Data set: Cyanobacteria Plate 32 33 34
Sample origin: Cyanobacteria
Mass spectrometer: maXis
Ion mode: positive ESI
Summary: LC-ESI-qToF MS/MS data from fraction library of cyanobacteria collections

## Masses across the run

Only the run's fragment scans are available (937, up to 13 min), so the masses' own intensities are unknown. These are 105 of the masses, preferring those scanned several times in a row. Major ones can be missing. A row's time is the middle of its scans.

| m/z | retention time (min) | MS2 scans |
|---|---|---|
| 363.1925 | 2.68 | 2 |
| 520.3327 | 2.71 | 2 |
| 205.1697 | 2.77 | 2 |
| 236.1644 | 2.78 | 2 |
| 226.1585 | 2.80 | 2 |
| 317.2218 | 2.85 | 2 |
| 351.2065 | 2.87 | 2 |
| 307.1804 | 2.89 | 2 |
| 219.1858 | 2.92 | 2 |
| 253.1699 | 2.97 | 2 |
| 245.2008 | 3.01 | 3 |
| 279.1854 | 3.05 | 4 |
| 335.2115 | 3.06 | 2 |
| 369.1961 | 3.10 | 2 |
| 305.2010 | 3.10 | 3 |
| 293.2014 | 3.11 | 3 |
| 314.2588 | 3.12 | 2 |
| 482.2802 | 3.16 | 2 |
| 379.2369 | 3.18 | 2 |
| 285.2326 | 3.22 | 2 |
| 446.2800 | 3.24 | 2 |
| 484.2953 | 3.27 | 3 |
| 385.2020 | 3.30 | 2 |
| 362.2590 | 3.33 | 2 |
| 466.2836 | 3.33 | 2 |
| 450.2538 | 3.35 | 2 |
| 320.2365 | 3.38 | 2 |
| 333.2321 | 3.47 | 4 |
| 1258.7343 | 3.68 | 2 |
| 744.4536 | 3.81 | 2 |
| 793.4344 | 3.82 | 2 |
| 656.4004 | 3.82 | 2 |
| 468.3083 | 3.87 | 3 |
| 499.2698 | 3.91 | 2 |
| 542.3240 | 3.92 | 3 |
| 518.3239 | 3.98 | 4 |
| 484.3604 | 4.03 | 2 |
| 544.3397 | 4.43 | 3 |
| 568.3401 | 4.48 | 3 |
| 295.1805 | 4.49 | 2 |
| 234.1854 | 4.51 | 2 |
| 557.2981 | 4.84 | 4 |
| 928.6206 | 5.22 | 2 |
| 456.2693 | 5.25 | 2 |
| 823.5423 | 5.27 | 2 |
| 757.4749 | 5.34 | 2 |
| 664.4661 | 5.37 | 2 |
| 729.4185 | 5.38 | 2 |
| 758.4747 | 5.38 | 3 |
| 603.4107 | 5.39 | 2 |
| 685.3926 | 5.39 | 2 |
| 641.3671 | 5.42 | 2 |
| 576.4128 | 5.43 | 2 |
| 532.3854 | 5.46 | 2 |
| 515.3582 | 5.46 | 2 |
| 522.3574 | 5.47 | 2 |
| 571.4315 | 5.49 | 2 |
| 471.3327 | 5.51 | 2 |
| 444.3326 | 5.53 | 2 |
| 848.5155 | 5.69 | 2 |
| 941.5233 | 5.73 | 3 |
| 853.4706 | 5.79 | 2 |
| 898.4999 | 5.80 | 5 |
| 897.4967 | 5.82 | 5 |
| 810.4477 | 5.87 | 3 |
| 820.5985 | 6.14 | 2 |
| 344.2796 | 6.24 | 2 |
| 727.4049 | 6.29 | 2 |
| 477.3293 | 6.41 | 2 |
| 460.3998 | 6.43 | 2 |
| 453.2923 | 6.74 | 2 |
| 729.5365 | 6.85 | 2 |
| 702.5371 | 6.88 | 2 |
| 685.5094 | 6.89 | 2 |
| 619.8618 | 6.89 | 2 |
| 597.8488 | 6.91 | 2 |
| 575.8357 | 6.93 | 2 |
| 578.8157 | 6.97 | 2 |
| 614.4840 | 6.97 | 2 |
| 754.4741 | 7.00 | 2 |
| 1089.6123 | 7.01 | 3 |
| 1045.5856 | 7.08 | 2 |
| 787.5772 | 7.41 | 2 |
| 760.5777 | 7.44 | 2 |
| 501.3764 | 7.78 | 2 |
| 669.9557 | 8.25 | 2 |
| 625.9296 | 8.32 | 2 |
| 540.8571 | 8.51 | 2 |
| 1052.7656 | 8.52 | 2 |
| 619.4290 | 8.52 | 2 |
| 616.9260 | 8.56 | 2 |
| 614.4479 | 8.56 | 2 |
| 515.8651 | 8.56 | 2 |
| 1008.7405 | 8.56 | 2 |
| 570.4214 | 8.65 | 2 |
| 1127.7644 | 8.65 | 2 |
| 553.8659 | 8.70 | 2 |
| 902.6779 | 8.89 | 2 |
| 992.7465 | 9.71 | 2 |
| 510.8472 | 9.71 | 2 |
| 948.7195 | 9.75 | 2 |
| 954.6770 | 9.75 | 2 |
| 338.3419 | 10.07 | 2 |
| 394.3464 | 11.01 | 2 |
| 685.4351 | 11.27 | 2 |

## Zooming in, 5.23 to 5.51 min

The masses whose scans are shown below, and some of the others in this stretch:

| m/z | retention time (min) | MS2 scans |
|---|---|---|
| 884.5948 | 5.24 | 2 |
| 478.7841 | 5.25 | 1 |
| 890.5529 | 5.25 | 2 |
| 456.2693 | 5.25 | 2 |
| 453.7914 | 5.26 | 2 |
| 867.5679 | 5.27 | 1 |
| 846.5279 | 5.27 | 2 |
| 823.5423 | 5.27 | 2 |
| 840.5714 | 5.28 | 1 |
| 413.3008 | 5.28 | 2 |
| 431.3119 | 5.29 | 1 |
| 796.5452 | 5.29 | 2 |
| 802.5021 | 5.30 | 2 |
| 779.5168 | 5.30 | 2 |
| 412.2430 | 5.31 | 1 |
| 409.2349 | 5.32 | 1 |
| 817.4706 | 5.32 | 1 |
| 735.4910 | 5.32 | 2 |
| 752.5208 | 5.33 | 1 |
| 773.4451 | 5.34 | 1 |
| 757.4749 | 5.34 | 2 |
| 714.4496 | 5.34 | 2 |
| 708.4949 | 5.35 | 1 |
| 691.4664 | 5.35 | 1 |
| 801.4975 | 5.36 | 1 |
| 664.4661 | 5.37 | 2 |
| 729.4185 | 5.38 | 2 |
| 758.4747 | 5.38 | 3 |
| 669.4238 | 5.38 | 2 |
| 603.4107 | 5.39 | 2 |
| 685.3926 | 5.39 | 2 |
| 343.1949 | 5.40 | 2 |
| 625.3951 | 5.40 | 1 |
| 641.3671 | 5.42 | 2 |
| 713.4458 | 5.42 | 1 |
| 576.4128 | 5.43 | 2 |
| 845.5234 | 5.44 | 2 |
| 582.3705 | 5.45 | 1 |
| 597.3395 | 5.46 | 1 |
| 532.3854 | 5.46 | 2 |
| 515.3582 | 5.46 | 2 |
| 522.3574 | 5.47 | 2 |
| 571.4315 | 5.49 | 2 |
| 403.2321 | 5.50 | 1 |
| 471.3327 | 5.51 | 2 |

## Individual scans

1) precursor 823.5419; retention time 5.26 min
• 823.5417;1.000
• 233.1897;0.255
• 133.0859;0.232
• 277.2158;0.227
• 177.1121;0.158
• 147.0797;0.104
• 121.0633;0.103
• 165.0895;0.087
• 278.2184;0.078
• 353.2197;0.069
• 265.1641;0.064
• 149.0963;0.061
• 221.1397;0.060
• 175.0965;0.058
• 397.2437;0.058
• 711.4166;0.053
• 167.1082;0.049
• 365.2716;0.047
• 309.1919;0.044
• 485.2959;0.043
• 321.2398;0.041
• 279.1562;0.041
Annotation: Likely formula C42H78O15 ([M+H]+, ion C42H79O15+).
Candidates for C42H78O15 [M+H]+, with the chance of each:
0.18 Triton X-100.14, CC(C)(C)CC(C)(C)c1ccc(OCCOCCOCCOCCOCCOCCOCCOCCOCCOCCOCCOCCOCCOCCO)cc1
0.08 CCCCCCCCc1ccc(OCCOCCOCCOCCOCCOCCOCCOCCOCCOCCOCCOCCOCCOCCO)cc1
0.74 other
Fragment ions:
823.5417 = C42H79O15+ precursor
711.4166 = C34H63O15+
485.2959 = C22H45O11+
397.2437 = C18H37O9+
309.1919 = C14H29O7+
277.2158 = C18H29O2+
265.1641 = C12H25O6+
233.1897 = C16H25O+
221.1397 = C10H21O5+
175.0965 = C8H15O4+
149.0963 = C10H13O+
147.0797 = C10H11O+
133.0859 = C6H13O3+

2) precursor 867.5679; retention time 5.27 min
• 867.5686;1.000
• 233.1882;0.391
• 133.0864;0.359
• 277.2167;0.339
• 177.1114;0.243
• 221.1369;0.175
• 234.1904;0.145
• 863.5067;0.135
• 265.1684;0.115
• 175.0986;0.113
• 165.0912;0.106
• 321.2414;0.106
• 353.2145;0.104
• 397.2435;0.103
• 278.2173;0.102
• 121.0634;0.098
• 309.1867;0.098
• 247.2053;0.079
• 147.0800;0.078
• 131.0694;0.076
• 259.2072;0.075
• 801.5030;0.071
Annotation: Tentative composition C44H83O16+. Another ion of the same compound would help confirm this.
Fragment ions:
867.5686 = C44H83O16+ precursor
801.5030 = C42H73O14+
397.2435 = C18H37O9+
353.2145 = C16H33O8+
321.2414 = C20H33O3+
309.1867 = C21H25O2+
277.2167 = C18H29O2+
259.2072 = C18H27O+
247.2053 = C17H27O+
221.1369 = C10H21O5+
165.0912 = C10H13O2+
147.0800 = C10H11O+
133.0864 = C6H13O3+
131.0694 = C6H11O3+

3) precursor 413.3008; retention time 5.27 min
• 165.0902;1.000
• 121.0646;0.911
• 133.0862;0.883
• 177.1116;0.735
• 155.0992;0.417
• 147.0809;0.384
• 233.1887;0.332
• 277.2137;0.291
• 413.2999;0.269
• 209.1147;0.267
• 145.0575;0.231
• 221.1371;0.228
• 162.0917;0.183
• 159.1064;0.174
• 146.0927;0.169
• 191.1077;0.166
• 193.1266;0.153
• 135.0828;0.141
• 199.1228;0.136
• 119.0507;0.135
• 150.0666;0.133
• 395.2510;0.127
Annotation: Ion formula C22H41N2O5+; adduct and structure open. Another ion of the same compound would help confirm this.
Fragment ions:
413.2999 = C22H41N2O5+ precursor
277.2137 = C13H29N2O4+
233.1887 = C16H25O+
199.1228 = C13H15N2+
191.1077 = C12H15O2+
165.0902 = C10H13O2+
162.0917 = C10H12NO+
150.0666 = C9H10O2+•
147.0809 = C10H11O+
121.0646 = C8H9O+

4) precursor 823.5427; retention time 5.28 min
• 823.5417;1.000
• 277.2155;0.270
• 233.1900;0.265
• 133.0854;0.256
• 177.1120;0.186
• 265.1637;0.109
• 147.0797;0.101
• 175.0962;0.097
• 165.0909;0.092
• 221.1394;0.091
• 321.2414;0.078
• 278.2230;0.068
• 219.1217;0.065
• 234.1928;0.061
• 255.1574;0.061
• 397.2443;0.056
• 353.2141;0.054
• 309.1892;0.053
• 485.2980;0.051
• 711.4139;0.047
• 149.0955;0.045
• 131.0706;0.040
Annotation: Likely formula C42H78O15 ([M+H]+, ion C42H79O15+).
Candidates for C42H78O15 [M+H]+, with the chance of each:
0.18 Triton X-100.14, CC(C)(C)CC(C)(C)c1ccc(OCCOCCOCCOCCOCCOCCOCCOCCOCCOCCOCCOCCOCCOCCO)cc1
0.08 CCCCCCCCc1ccc(OCCOCCOCCOCCOCCOCCOCCOCCOCCOCCOCCOCCOCCOCCO)cc1
0.74 other
Fragment ions:
823.5417 = C42H79O15+ precursor
711.4139 = C34H63O15+
485.2980 = C22H45O11+
397.2443 = C18H37O9+
321.2414 = C20H33O3+
309.1892 = C14H29O7+
278.2230 = C18H30O2+•
277.2155 = C18H29O2+
265.1637 = C12H25O6+
255.1574 = C14H23O4+
233.1900 = C16H25O+
221.1394 = C10H21O5+
219.1217 = C10H19O5+
175.0962 = C8H15O4+
165.0909 = C10H13O2+
149.0955 = C10H13O+
147.0797 = C10H11O+
133.0854 = C6H13O3+
131.0706 = C6H11O3+

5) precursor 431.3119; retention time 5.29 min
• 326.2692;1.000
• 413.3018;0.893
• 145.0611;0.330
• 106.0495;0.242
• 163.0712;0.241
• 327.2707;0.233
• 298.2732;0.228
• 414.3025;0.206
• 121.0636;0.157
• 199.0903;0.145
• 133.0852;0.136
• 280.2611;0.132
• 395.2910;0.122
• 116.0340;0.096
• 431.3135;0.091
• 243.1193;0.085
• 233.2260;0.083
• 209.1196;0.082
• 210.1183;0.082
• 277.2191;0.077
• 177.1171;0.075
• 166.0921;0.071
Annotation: Likely formula C22H42N2O6 ([M+H]+, ion C22H43N2O6+). Class: Carboxylic acids and derivatives.
Candidates for C22H42N2O6 [M+H]+, with the chance of each:
0.46 N-3-hydroxy-13-methyl-hexadecanoyl glycyl-serine, CC(C)CCCCCCCCCCCC(O)CC(=O)NCC(=O)NC(CO)C(=O)O
0.04 CCCCCCCCCCCCCCC(O)CC(=O)NCC(=O)NC(CO)C(=O)O (in silico)
0.50 other
Fragment ions:
431.3135 = C22H43N2O6+ precursor
413.3018 = C22H41N2O5+ loss of H2O
395.2910 = C22H39N2O4+ loss of 2 H2O
326.2692 = C19H36NO3+
298.2732 = C18H36NO2+
233.2260 = C17H29+
163.0712 = C5H11N2O4+
145.0611 = C5H9N2O3+
121.0636 = C8H9O+
116.0340 = C4H6NO3+
106.0495 = C3H8NO3+

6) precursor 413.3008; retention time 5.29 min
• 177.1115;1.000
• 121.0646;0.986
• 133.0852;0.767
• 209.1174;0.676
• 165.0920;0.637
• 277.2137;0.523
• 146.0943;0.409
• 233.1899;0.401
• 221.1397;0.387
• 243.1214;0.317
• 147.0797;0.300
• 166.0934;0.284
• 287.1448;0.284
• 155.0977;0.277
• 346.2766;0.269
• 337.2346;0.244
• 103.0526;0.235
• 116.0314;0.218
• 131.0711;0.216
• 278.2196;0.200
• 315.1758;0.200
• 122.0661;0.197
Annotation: Appears at about the same time as scan 5, and the two masses fit one molecule, C22H42N2O6, as [M+H]+ there and [M+H-H2O]+ here. So this ion is probably C22H41N2O5+.
Fragment ions:
277.2137 = C13H29N2O4+
243.1214 = C12H19O5+
233.1899 = C16H25O+
209.1174 = C12H17O3+
165.0920 = C10H13O2+
147.0797 = C10H11O+
131.0711 = C6H11O3+
121.0646 = C8H9O+

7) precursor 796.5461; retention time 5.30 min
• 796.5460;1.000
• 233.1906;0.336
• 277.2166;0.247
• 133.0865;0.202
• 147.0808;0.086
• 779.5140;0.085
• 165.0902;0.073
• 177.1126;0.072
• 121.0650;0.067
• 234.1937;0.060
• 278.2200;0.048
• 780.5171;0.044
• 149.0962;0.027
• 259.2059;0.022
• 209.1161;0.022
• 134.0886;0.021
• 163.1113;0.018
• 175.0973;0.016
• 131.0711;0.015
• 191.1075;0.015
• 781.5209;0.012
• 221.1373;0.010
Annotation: Likely formula C40H74O14 ([M+NH4]+, ion C40H78NO14+).
Candidates for C40H74O14 [M+NH4]+, with the chance of each:
0.46 Triton X-100.13, CC(C)(C)CC(C)(C)c1ccc(OCCOCCOCCOCCOCCOCCOCCOCCOCCOCCOCCOCCOCCO)cc1
0.13 CCCCCCCCc1ccc(OCCOCCOCCOCCOCCOCCOCCOCCOCCOCCOCCOCCOCCO)cc1
0.41 other
Fragment ions:
796.5460 = C40H78NO14+ precursor
779.5140 = C40H75O14+ loss of NH3
277.2166 = C18H29O2+
259.2059 = C18H27O+
233.1906 = C16H25O+
209.1161 = C12H17O3+
191.1075 = C12H15O2+
175.0973 = C8H15O4+
165.0902 = C10H13O2+
163.1113 = C11H15O+
149.0962 = C10H13O+
147.0808 = C10H11O+
133.0865 = C6H13O3+
131.0711 = C6H11O3+
121.0650 = C8H9O+

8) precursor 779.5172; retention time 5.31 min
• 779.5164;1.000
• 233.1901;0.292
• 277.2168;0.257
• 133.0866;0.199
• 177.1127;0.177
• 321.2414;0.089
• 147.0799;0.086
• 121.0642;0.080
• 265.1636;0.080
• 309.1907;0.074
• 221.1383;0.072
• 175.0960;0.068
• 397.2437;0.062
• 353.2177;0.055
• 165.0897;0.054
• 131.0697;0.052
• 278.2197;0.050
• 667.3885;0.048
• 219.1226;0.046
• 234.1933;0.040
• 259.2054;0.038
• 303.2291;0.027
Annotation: Elutes with scan 7, and together they fit one molecule, C40H74O14, as [M+NH4]+ there and [M+H]+ here. The ion is then C40H75O14+.
Candidates for C40H74O14 [M+H]+, with the chance of each:
0.34 Triton X-100.13, CC(C)(C)CC(C)(C)c1ccc(OCCOCCOCCOCCOCCOCCOCCOCCOCCOCCOCCOCCOCCO)cc1
0.21 CCCCCCCCc1ccc(OCCOCCOCCOCCOCCOCCOCCOCCOCCOCCOCCOCCOCCO)cc1
0.45 other
Fragment ions:
779.5164 = C40H75O14+ precursor
667.3885 = C32H59O14+
397.2437 = C18H37O9+
353.2177 = C16H33O8+
321.2414 = C20H33O3+
309.1907 = C14H29O7+
277.2168 = C18H29O2+
265.1636 = C12H25O6+
259.2054 = C18H27O+
233.1901 = C16H25O+
221.1383 = C10H21O5+
219.1226 = C10H19O5+
175.0960 = C8H15O4+
147.0799 = C10H11O+
133.0866 = C6H13O3+
131.0697 = C6H11O3+
121.0642 = C8H9O+

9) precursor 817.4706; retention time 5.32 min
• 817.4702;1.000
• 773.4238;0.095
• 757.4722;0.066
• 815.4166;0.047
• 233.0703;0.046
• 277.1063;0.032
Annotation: Elutes with scan 7, and together they fit one molecule, C40H74O14, as [M+NH4]+ there and [M+K]+ here. That would make the ion C40H74KO14+.

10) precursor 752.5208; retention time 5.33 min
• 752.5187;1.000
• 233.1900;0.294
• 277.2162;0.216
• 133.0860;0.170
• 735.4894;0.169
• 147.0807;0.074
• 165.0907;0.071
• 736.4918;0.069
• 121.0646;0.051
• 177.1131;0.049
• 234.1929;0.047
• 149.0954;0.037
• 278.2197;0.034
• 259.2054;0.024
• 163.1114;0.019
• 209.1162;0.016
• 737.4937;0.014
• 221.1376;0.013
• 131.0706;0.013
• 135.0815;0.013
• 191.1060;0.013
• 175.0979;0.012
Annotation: Likely formula C38H70O13 ([M+NH4]+, ion C38H74NO13+).
Candidates for C38H70O13 [M+NH4]+, with the chance of each:
0.48 CC(C)(C)CC(C)(C)c1ccc(OCCOCCOCCOCCOCCOCCOCCOCCOCCOCCOCCOCCO)cc1
0.12 CCCCCCCCc1ccc(OCCOCCOCCOCCOCCOCCOCCOCCOCCOCCOCCOCCO)cc1
0.40 other
Fragment ions:
752.5187 = C38H74NO13+ precursor
735.4894 = C38H71O13+ loss of NH3
277.2162 = C18H29O2+
259.2054 = C18H27O+
233.1900 = C16H25O+
221.1376 = C10H21O5+
209.1162 = C12H17O3+
191.1060 = C12H15O2+
165.0907 = C10H13O2+
163.1114 = C11H15O+
149.0954 = C10H13O+
147.0807 = C10H11O+
133.0860 = C6H13O3+
131.0706 = C6H11O3+
121.0646 = C8H9O+

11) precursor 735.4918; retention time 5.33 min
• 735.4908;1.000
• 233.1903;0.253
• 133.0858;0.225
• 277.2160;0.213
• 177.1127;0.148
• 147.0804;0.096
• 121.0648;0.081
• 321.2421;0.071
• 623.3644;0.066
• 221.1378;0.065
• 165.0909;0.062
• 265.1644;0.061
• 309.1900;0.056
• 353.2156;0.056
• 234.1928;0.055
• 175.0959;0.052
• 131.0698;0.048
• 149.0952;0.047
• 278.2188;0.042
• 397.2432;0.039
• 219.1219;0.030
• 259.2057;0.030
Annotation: Elutes with scan 10, and together they fit one molecule, C38H70O13, as [M+NH4]+ there and [M+H]+ here. [M+H]+ of C38H70O13; a weak lead is CC(C)(C)CC(C)(C)c1ccc(OCCOCCOCCOCCOCCOCCOCCOCCOCCOCCOCCOCCO)cc1 or something close to it.
Candidates for C38H70O13 [M+H]+, with the chance of each:
0.23 CC(C)(C)CC(C)(C)c1ccc(OCCOCCOCCOCCOCCOCCOCCOCCOCCOCCOCCOCCO)cc1
0.04 CCCCCCCCc1ccc(OCCOCCOCCOCCOCCOCCOCCOCCOCCOCCOCCOCCO)cc1
0.73 other
Fragment ions:
735.4908 = C38H71O13+ precursor
623.3644 = C30H55O13+
397.2432 = C18H37O9+
353.2156 = C16H33O8+
321.2421 = C20H33O3+
309.1900 = C14H29O7+
277.2160 = C18H29O2+
265.1644 = C12H25O6+
259.2057 = C18H27O+
233.1903 = C16H25O+
221.1378 = C10H21O5+
219.1219 = C10H19O5+
175.0959 = C8H15O4+
165.0909 = C10H13O2+
149.0952 = C10H13O+
147.0804 = C10H11O+
133.0858 = C6H13O3+
131.0698 = C6H11O3+
121.0648 = C8H9O+

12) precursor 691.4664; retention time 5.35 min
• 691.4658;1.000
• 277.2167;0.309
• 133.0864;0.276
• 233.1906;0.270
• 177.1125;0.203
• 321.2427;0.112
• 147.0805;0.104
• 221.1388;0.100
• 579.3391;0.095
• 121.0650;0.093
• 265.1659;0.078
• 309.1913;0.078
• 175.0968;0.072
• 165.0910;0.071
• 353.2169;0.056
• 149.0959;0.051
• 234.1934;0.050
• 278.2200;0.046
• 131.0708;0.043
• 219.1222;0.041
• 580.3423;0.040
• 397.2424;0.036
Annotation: [M+H]+ of C36H66O12; a weak lead is Octoxynol-11, CC(C)(C)CC(C)(C)c1ccc(OCCOCCOCCOCCOCCOCCOCCOCCOCCOCCOCCO)cc1 or something close to it.
Candidates for C36H66O12 [M+H]+, with the chance of each:
0.34 Octoxynol-11, CC(C)(C)CC(C)(C)c1ccc(OCCOCCOCCOCCOCCOCCOCCOCCOCCOCCOCCO)cc1
0.11 CCCCCCCCc1ccc(OCCOCCOCCOCCOCCOCCOCCOCCOCCOCCOCCO)cc1
0.55 other
Fragment ions:
691.4658 = C36H67O12+ precursor
579.3391 = C28H51O12+
397.2424 = C18H37O9+
353.2169 = C16H33O8+
321.2427 = C20H33O3+
309.1913 = C14H29O7+
277.2167 = C18H29O2+
265.1659 = C12H25O6+
233.1906 = C16H25O+
221.1388 = C10H21O5+
219.1222 = C10H19O5+
175.0968 = C8H15O4+
165.0910 = C10H13O2+
149.0959 = C10H13O+
147.0805 = C10H11O+
133.0864 = C6H13O3+
131.0708 = C6H11O3+
121.0650 = C8H9O+

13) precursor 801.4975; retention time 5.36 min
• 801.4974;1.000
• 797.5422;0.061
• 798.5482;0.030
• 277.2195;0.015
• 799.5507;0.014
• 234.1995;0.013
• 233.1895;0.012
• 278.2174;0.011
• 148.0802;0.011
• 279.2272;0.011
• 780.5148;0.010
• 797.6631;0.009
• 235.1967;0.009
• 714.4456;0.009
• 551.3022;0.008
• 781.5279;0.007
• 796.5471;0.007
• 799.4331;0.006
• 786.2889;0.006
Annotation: Elutes with scan 7, and the two masses fit one molecule, C40H74O14, as [M+NH4]+ there and [M+Na]+ here. So this ion is probably C40H74NaO14+.

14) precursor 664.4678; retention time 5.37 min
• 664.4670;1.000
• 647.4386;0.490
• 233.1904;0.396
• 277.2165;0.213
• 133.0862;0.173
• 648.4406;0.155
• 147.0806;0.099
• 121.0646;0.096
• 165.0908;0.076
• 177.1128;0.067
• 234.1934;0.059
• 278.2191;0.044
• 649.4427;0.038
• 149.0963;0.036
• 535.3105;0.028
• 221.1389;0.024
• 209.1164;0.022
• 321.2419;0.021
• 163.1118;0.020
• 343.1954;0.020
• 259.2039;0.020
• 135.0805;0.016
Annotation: [M+NH4]+ of C34H62O11; best candidate, uncertain: Oxtoxynol-10, CC(C)(C)CC(C)(C)c1ccc(OCCOCCOCCOCCOCCOCCOCCOCCOCCOCCO)cc1. Class: Benzene and substituted derivatives.
Candidates for C34H62O11 [M+NH4]+, with the chance of each:
0.60 Oxtoxynol-10, CC(C)(C)CC(C)(C)c1ccc(OCCOCCOCCOCCOCCOCCOCCOCCOCCOCCO)cc1
0.10 CCCCCCCCc1ccc(OCCOCCOCCOCCOCCOCCOCCOCCOCCOCCO)cc1
0.04 CCCCCC(C)(C)c1ccc(OCCOCCOCCOCCOCCOCCOCCOCCOCCOCCO)cc1
0.26 other
Fragment ions:
664.4670 = C34H66NO11+ precursor
647.4386 = C34H63O11+ loss of NH3
535.3105 = C26H47O11+
343.1954 = C14H31O9+
321.2419 = C20H33O3+
277.2165 = C18H29O2+
259.2039 = C18H27O+
233.1904 = C16H25O+
221.1389 = C10H21O5+
209.1164 = C12H17O3+
165.0908 = C10H13O2+
163.1118 = C11H15O+
149.0963 = C10H13O+
147.0806 = C10H11O+
133.0862 = C6H13O3+
121.0646 = C8H9O+

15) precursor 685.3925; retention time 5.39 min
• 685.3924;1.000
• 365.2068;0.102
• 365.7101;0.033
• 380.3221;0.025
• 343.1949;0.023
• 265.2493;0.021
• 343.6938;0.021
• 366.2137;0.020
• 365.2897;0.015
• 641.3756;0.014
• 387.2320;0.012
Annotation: Appears at about the same time as scan 14, and the two masses fit one molecule, C34H62O11, as [M+NH4]+ there and [M+K]+ here. [M+K]+ of C34H62O11; best candidate, uncertain: Oxtoxynol-10, CC(C)(C)CC(C)(C)c1ccc(OCCOCCOCCOCCOCCOCCOCCOCCOCCOCCO)cc1. Class: Benzene and substituted derivatives. Another ion of the same compound would help confirm this.
Fragment ions:
685.3924 = C34H62KO11+ precursor
387.2320 = C22H36KO3+
365.2897 = C19H41O6+
365.2068 = C19H34KO4+
343.1949 = C14H31O9+

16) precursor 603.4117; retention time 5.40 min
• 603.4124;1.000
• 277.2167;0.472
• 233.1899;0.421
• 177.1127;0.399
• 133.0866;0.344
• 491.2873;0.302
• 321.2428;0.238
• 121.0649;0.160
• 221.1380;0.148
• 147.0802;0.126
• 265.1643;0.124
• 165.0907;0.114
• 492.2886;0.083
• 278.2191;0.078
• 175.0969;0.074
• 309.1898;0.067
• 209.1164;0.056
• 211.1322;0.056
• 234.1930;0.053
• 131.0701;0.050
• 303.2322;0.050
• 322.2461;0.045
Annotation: Formula candidates: C32H59O10+ 0.57. Top candidate: [M+H]+ of C32H58O10. Under C32H59O10+: peaks explained: 491.2873 C24H43O10+, 321.2428 C20H33O3+, 309.1898 C14H29O7+, 303.2322 C20H31O2+, 277.2167 C18H29O2+, 265.1643 C12H25O6+, 233.1899 C16H25O+, 221.1380 C10H21O5+, 211.1322 C12H19O3+, 209.1164 C12H17O3+, 175.0969 C8H15O4+, 165.0907 C10H13O2+, 147.0802 C10H11O+, 133.0866 C6H13O3+, 131.0701 C6H11O3+, 121.0649 C8H9O+. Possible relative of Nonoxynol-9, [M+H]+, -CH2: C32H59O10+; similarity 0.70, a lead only.

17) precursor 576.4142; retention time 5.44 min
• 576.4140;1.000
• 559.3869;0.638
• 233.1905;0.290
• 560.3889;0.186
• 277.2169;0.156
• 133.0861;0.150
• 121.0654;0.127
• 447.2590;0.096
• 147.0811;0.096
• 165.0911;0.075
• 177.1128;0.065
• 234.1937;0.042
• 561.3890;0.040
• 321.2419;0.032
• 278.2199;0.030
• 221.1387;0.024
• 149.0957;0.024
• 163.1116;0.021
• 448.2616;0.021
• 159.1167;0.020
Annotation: Likely Anapoe-X-114, CC(C)(C)CC(C)(C)c1ccc(OCCOCCOCCOCCOCCOCCOCCOCCO)cc1 (C30H54O9, [M+NH4]+). Class: Benzene and substituted derivatives.
Candidates for C30H54O9 [M+NH4]+, with the chance of each:
0.74 Anapoe-X-114, CC(C)(C)CC(C)(C)c1ccc(OCCOCCOCCOCCOCCOCCOCCOCCO)cc1
0.04 CCCCCCCCc1ccc(OCCOCCOCCOCCOCCOCCOCCOCCO)cc1
0.22 other
Fragment ions:
576.4140 = C30H58NO9+ precursor
559.3869 = C30H55O9+ loss of NH3
447.2590 = C22H39O9+
277.2169 = C18H29O2+
233.1905 = C16H25O+
165.0911 = C10H13O2+
147.0811 = C10H11O+
133.0861 = C6H13O3+
121.0654 = C8H9O+

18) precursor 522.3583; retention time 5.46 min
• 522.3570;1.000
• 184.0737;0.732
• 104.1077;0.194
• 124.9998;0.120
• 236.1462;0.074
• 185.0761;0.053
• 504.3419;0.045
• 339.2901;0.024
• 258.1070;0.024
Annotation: [M+H]+ of LPC 18:1, C26H52NO7P (rule-based lipid annotation).
Fragment ions:
522.3570 = C26H53NO7P+ precursor
504.3419 = C26H51NO6P+ loss of H2O
184.0737 = C5H15NO4P+
124.9998 = C2H6O4P+
104.1077 = C5H14NO+

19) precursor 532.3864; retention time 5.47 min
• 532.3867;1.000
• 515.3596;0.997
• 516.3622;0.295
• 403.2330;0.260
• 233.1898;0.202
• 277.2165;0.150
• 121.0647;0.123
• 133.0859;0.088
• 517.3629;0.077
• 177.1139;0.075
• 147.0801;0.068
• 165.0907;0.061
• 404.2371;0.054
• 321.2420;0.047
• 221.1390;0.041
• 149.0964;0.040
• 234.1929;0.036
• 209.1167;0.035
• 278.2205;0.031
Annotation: Likely CC(C)(C)CC(C)(C)c1ccc(OCCOCCOCCOCCOCCOCCOCCO)cc1 (C28H50O8, [M+NH4]+). Class: Benzene and substituted derivatives.
Candidates for C28H50O8 [M+NH4]+, with the chance of each:
0.76 CC(C)(C)CC(C)(C)c1ccc(OCCOCCOCCOCCOCCOCCOCCO)cc1
0.04 CCCCCC(C)(C)c1ccc(OCCOCCOCCOCCOCCOCCOCCO)cc1
0.20 other
Fragment ions:
532.3867 = C28H54NO8+ precursor
515.3596 = C28H51O8+ loss of NH3
403.2330 = C20H35O8+
277.2165 = C18H29O2+
233.1898 = C16H25O+
165.0907 = C10H13O2+
147.0801 = C10H11O+
121.0647 = C8H9O+

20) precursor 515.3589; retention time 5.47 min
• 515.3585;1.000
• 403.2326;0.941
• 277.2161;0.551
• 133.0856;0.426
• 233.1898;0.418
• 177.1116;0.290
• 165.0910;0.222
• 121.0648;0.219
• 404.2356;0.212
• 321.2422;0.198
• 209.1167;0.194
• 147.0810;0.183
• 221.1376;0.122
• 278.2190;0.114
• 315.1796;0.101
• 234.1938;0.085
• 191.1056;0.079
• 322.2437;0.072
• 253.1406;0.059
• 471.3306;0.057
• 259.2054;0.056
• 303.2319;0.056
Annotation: Appears at about the same time as scan 19, and together they fit one molecule, C28H50O8, as [M+NH4]+ there and [M+H]+ here. [M+H]+ of C28H50O8; best candidate, uncertain: CC(C)(C)CC(C)(C)c1ccc(OCCOCCOCCOCCOCCOCCOCCO)cc1. Class: Benzene and substituted derivatives.
Candidates for C28H50O8 [M+H]+, with the chance of each:
0.63 CC(C)(C)CC(C)(C)c1ccc(OCCOCCOCCOCCOCCOCCOCCO)cc1
0.37 other
Fragment ions:
515.3585 = C28H51O8+ precursor
471.3306 = C26H47O7+ loss of C2H4O
403.2326 = C20H35O8+
321.2422 = C20H33O3+
315.1796 = C16H27O6+
277.2161 = C18H29O2+
259.2054 = C18H27O+
233.1898 = C16H25O+
209.1167 = C12H17O3+
191.1056 = C12H15O2+
165.0910 = C10H13O2+
147.0810 = C10H11O+
121.0648 = C8H9O+

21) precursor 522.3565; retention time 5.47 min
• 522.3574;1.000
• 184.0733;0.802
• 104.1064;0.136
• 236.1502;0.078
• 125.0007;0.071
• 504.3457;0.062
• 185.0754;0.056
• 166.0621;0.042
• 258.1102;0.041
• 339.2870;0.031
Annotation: Lipid: LPC 18:1 (C26H52NO7P, [M+H]+).
Fragment ions:
522.3574 = C26H53NO7P+ precursor
504.3457 = C26H51NO6P+ loss of H2O
258.1102 = C8H21NO6P+
184.0733 = C5H15NO4P+
166.0621 = C5H13NO3P+
125.0007 = C2H6O4P+
104.1064 = C5H14NO+

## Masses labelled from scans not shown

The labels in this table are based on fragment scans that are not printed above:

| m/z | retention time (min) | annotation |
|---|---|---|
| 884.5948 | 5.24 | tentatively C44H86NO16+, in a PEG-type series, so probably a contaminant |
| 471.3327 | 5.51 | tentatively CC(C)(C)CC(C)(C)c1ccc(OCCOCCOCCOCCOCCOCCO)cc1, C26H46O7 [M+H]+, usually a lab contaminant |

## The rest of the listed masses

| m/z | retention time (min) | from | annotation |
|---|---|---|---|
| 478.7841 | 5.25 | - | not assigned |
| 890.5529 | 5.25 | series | likely a PEG-type polymer or detergent, in a series with steps of C2H4O |
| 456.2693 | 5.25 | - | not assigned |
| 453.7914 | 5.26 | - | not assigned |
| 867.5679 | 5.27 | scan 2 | tentatively C44H83O16+, in a PEG-type series, so probably a contaminant |
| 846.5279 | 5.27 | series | likely a PEG-type polymer or detergent, in a series with steps of C2H4O |
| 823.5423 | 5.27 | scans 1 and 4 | probably C42H78O15 [M+H]+, in a PEG-type series, so probably a contaminant |
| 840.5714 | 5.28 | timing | probably [M+NH4]+ of the molecule that gives 823.5423 (C42H78O15), in a PEG-type series, so probably a contaminant |
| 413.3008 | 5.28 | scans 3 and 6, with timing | probably [M+H-H2O]+ of the molecule that gives 431.3119 (C22H42N2O6) |
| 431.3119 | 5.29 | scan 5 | probably C22H42N2O6 [M+H]+ |
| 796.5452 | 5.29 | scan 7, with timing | probably [M+NH4]+ of the molecule that gives 779.5168 (C40H74O14), in a PEG-type series, so probably a contaminant |
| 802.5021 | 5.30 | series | likely a PEG-type polymer or detergent, in a series with steps of C2H4O |
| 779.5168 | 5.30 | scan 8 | probably C40H74O14 [M+H]+, in a PEG-type series, so probably a contaminant |
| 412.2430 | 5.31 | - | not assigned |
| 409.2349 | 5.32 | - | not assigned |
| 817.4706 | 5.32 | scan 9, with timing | probably [M+K]+ of the molecule that gives 779.5168 (C40H74O14), in a PEG-type series, so probably a contaminant |
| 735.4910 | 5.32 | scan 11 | tentatively CC(C)(C)CC(C)(C)c1ccc(OCCOCCOCCOCCOCCOCCOCCOCCOCCOCCOCCOCCO)cc1 or an isomer, C38H70O13 [M+H]+, usually a lab contaminant |
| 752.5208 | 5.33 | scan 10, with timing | probably [M+NH4]+ of the molecule that gives 735.4910 (C38H70O13), usually a lab contaminant |
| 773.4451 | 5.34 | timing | probably [M+K]+ of the molecule that gives 735.4910 (C38H70O13), usually a lab contaminant |
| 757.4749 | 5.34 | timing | probably [M+Na]+ of the molecule that gives 735.4910 (C38H70O13), usually a lab contaminant |
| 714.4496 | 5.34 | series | likely a PEG-type polymer or detergent, in a series with steps of C2H4O |
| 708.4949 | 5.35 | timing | probably [M+NH4]+ of the molecule that gives 691.4664 (tentatively Octoxynol-11 or an isomer), usually a lab contaminant |
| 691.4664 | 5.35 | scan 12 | tentatively Octoxynol-11 or an isomer, C36H66O12 [M+H]+, usually a lab contaminant |
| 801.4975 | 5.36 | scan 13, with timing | probably [M+Na]+ of the molecule that gives 779.5168 (C40H74O14), in a PEG-type series, so probably a contaminant |
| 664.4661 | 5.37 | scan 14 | tentatively Oxtoxynol-10, C34H62O11 [M+NH4]+, usually a lab contaminant |
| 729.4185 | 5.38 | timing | probably [M+K]+ of the molecule that gives 691.4664 (tentatively Octoxynol-11 or an isomer), usually a lab contaminant |
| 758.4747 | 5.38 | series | likely a PEG-type polymer or detergent, in a series with steps of C2H4O |
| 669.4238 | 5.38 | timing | probably [M+Na]+ of the molecule that gives 664.4661 (tentatively Oxtoxynol-10), usually a lab contaminant |
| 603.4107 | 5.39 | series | likely a PEG-type polymer or detergent, in a series with steps of C2H4O |
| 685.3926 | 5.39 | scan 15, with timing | probably [M+K]+ of the molecule that gives 664.4661 (tentatively Oxtoxynol-10), usually a lab contaminant |
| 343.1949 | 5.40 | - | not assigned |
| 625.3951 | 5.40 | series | likely a PEG-type polymer or detergent, in a series with steps of C2H4O |
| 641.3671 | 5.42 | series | likely a PEG-type polymer or detergent, in a series with steps of C2H4O |
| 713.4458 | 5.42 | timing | probably [M+Na]+ of the molecule that gives 691.4664 (tentatively Octoxynol-11 or an isomer), usually a lab contaminant |
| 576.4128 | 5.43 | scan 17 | likely Anapoe-X-114, C30H54O9 [M+NH4]+, usually a lab contaminant |
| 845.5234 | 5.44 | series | likely a PEG-type polymer or detergent, in a series with steps of C2H4O |
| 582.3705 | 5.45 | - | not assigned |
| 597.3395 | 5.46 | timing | probably [M+K]+ of the molecule that gives 576.4128 (likely Anapoe-X-114), usually a lab contaminant |
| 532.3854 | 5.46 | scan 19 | likely CC(C)(C)CC(C)(C)c1ccc(OCCOCCOCCOCCOCCOCCOCCO)cc1, C28H50O8 [M+NH4]+, usually a lab contaminant |
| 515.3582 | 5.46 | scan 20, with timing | probably [M+H]+ of the molecule that gives 532.3854 (C28H50O8), usually a lab contaminant |
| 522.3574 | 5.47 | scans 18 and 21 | LPC 18:1, C26H52NO7P [M+H]+ |
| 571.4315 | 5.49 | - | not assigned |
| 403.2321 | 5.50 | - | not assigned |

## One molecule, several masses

- At 5.27 min, 2 masses probably come from one molecule, C42H78O15, in a PEG-type series, so probably a contaminant: 823.5423 [M+H]+ and 840.5714 [M+NH4]+.
- At 5.29 min, 2 masses probably come from one molecule, C22H42N2O6: 431.3119 [M+H]+ and 413.3008 [M+H-H2O]+.
- At 5.30 min, 4 masses probably come from one molecule, C40H74O14, in a PEG-type series, so probably a contaminant: 779.5168 [M+H]+, 801.4975 [M+Na]+, 796.5452 [M+NH4]+ and 817.4706 [M+K]+.
- At 5.32 min, 4 masses probably come from one molecule, tentatively CC(C)(C)CC(C)(C)c1ccc(OCCOCCOCCOCCOCCOCCOCCOCCOCCOCCOCCOCCO)cc1 or an isomer (C38H70O13), usually a lab contaminant: 735.4910 [M+H]+, 757.4749 [M+Na]+, 752.5208 [M+NH4]+ and 773.4451 [M+K]+.
- At 5.35 min, 4 masses probably come from one molecule, tentatively Octoxynol-11 or an isomer (C36H66O12), usually a lab contaminant: 691.4664 [M+H]+, 713.4458 [M+Na]+, 708.4949 [M+NH4]+ and 729.4185 [M+K]+.
- At 5.37 min, 3 masses probably come from one molecule, tentatively Oxtoxynol-10 (C34H62O11), usually a lab contaminant: 664.4661 [M+NH4]+, 669.4238 [M+Na]+ and 685.3926 [M+K]+.
- At 5.43 min, 2 masses probably come from one molecule, likely Anapoe-X-114 (C30H54O9), usually a lab contaminant: 576.4128 [M+NH4]+ and 597.3395 [M+K]+.
- At 5.46 min, 2 masses probably come from one molecule, likely CC(C)(C)CC(C)(C)c1ccc(OCCOCCOCCOCCOCCOCCOCCO)cc1 (C28H50O8), usually a lab contaminant: 532.3854 [M+NH4]+ and 515.3582 [M+H]+.